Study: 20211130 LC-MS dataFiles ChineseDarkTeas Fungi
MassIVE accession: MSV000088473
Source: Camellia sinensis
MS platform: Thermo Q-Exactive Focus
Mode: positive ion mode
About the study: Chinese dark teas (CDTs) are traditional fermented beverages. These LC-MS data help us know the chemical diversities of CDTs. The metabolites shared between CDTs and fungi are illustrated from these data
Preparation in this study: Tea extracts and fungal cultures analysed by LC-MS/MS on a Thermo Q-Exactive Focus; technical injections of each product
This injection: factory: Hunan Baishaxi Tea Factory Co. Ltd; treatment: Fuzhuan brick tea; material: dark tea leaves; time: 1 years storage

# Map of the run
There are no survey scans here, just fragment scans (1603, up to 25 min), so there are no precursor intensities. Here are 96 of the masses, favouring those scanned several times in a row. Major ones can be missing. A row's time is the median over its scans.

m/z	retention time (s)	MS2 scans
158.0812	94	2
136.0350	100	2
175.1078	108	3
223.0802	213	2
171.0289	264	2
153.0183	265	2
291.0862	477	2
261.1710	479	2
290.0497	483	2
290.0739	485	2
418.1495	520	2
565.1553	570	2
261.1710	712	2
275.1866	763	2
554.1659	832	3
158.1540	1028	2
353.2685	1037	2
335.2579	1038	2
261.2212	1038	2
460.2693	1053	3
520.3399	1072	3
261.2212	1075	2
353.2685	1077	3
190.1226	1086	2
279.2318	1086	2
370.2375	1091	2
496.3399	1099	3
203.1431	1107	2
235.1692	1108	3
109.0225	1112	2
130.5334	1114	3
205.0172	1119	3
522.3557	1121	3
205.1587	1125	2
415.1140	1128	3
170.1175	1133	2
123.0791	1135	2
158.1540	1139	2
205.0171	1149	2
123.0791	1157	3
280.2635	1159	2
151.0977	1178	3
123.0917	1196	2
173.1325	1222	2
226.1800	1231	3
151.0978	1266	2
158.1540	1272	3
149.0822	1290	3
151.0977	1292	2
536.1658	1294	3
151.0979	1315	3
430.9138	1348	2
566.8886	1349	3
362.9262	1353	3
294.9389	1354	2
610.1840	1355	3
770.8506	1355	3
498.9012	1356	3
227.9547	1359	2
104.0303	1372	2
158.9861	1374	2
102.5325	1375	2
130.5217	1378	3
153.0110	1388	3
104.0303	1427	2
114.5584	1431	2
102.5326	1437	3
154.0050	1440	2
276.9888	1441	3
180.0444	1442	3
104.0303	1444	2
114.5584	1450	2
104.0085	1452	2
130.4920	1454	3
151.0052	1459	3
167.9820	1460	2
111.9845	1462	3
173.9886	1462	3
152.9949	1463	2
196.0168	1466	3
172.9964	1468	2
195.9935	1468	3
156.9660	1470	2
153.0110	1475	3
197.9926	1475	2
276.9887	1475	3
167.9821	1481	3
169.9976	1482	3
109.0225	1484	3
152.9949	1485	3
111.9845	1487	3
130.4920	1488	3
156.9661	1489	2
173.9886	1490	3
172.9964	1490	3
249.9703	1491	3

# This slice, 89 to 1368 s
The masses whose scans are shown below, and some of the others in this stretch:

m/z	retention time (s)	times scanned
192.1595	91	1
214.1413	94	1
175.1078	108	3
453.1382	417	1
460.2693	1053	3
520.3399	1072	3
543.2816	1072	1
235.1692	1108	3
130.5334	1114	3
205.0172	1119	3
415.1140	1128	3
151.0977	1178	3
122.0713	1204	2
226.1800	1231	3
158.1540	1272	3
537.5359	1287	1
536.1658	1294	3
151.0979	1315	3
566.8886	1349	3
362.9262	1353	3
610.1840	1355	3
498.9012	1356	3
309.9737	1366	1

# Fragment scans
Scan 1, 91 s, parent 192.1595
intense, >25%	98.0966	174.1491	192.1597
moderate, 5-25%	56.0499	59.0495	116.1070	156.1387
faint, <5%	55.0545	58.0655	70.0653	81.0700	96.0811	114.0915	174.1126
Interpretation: Neutral formula C9H21NO3 ([M+H]+); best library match Triisopropanolamine, SMILES CC(O)CN(CC(C)O)CC(C)O.
Assigned peaks: 55.0545: C4H7+ | 56.0499: C3H6N+ | 58.0655: C3H8N+ | 59.0495: C3H7O+ | 70.0653: C4H8N+ | 81.0700: C6H9+ | 96.0811: C6H10N+ | 98.0966: C6H12N+ | 114.0915: C6H12NO+ | 116.1070: C6H14NO+ | 156.1387: C9H18NO+ | 174.1491: C9H20NO2+ | 192.1597: C9H22NO3+ (precursor)

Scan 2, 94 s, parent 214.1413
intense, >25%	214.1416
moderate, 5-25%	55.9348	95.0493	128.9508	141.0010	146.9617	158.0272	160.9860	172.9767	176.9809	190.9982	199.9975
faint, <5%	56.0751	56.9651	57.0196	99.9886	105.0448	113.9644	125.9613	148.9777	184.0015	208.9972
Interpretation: Comes out with scan 1, and the two masses fit one molecule, C9H21NO3, as [M+H]+ there and [M+Na]+ here. So this ion is probably C9H21NNaO3+.

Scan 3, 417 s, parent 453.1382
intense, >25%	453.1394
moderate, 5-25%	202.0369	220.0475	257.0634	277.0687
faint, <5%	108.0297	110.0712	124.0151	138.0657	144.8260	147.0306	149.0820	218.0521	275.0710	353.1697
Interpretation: By mass alone: 149.0820 C7H9N4+, 110.0712 C5H8N3+. Formula: undetermined. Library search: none.

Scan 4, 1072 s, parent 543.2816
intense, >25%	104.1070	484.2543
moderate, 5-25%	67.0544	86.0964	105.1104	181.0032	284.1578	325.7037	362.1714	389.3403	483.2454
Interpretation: By mass alone: 104.1070 C5H14NO+, 86.0964 C5H12N+, 67.0544 C5H7+. Commonly read as 104.1070 (choline), though other structures fit. Formula: undetermined. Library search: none.

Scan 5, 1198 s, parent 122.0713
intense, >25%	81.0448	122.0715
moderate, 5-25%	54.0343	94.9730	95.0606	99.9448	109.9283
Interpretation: Ion formula C6H8N3+; adduct and structure open. (p = 1.00).
Assigned peaks: 54.0343: C3H4N+ | 81.0448: C4H5N2+ | 95.0606: C5H7N2+ | 122.0715: C6H8N3+ (precursor)

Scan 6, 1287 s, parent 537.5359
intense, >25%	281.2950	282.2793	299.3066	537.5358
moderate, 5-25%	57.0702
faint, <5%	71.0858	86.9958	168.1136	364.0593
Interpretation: [M+H]+ of C34H68N2O2; a weak lead is N-[2-(hexadecanoylamino)ethyl]hexadecanamide, CCCCCCCCCCCCCCCC(=O)NCCNC(=O)CCCCCCCCCCCCCCC or something close to it. (p = 0.62). Likely class: Fatty Acyls.
Assigned peaks: 57.0702: C4H9+ | 71.0858: C5H11+ | 281.2950: C18H37N2+ | 282.2793: C18H36NO+ | 299.3066: C18H39N2O+ | 537.5358: C34H69N2O2+ (precursor)

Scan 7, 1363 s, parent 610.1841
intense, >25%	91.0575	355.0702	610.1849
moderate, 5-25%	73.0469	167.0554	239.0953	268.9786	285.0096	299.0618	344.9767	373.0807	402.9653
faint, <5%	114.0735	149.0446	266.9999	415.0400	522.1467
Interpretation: Likely siloxane background ion. (p = 0.95)

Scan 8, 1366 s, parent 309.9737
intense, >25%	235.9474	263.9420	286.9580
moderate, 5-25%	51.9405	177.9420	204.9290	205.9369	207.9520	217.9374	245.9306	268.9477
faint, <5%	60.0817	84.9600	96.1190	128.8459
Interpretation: Likely inorganic or metal-containing ion. (p = 0.65)

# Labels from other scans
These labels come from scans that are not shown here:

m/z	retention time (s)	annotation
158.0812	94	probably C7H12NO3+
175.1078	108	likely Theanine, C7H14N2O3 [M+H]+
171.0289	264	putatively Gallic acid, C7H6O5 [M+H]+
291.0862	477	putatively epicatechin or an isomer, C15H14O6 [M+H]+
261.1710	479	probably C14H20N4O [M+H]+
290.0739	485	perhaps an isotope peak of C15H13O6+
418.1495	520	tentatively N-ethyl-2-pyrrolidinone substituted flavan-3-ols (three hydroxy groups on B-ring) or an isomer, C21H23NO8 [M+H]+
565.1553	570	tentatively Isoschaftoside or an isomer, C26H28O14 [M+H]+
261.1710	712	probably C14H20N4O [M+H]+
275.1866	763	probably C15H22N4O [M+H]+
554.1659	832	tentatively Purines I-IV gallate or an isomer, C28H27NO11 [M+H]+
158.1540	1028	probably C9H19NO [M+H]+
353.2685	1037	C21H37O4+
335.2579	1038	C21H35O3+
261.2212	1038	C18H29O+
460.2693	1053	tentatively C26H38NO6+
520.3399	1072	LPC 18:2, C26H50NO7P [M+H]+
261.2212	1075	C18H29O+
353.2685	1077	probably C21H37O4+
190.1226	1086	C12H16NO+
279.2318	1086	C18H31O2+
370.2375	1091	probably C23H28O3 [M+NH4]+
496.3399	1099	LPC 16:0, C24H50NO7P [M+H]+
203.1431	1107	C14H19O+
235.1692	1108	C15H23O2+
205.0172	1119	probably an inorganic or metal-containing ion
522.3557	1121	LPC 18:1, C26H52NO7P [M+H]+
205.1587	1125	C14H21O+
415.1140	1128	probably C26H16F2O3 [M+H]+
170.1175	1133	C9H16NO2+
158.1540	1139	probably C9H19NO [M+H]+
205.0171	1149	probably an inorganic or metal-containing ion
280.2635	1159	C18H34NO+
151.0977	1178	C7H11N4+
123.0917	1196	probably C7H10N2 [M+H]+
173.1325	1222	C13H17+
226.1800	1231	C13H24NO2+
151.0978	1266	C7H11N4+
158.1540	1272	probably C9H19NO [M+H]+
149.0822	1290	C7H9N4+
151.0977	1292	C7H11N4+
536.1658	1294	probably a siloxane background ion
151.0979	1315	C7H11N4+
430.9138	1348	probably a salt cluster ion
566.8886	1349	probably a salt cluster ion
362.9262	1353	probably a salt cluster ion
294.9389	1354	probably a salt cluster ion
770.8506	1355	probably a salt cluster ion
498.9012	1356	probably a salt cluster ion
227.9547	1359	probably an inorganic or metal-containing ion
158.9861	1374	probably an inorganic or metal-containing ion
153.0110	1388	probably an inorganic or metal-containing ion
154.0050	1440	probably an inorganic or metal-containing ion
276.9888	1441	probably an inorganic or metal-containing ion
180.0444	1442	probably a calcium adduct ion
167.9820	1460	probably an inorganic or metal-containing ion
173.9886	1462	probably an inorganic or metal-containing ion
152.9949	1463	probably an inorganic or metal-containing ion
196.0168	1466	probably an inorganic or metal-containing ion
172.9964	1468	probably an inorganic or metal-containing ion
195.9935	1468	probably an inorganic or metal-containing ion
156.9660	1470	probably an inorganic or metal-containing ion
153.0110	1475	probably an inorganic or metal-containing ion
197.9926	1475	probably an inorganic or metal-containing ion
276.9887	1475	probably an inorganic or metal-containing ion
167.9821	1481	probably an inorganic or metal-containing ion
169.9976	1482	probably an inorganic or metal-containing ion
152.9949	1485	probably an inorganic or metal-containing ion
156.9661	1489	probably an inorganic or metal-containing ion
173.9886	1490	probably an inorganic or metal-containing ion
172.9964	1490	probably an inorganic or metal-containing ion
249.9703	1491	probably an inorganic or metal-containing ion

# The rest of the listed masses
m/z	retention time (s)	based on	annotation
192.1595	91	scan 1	putatively Triisopropanolamine, C9H21NO3 [M+H]+, usually a lab contaminant
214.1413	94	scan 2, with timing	probably [M+Na]+ of the molecule that gives 192.1595 (putatively Triisopropanolamine), usually a lab contaminant
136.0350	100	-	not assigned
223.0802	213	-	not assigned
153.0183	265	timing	probably [M+H-H2O]+ of the molecule that gives 171.0289 (putatively Gallic acid)
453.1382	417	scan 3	not assigned
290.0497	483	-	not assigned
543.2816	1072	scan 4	not assigned
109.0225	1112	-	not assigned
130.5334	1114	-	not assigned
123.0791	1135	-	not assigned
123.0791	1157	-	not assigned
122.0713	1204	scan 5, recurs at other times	C6H8N3+ (perhaps background, or a peak's tail)
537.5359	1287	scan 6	tentatively N-[2-(hexadecanoylamino)ethyl]hexadecanamide or an isomer, C34H68N2O2 [M+H]+, usually a lab contaminant
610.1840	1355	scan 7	probably a siloxane background ion
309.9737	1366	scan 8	probably an inorganic or metal-containing ion
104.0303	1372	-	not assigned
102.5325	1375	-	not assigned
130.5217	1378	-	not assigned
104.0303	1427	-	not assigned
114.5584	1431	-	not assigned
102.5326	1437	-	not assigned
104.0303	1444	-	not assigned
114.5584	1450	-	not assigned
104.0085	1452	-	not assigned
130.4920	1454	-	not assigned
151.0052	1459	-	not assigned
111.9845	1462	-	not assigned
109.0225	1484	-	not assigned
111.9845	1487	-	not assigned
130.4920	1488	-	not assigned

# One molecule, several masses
- At 91 s, 2 masses probably come from one molecule, putatively Triisopropanolamine (C9H21NO3), usually a lab contaminant: 192.1595 [M+H]+ and 214.1413 [M+Na]+.
- At 264 s, 2 masses probably come from one molecule, putatively Gallic acid (C7H6O5): 171.0289 [M+H]+ and 153.0183 [M+H-H2O]+.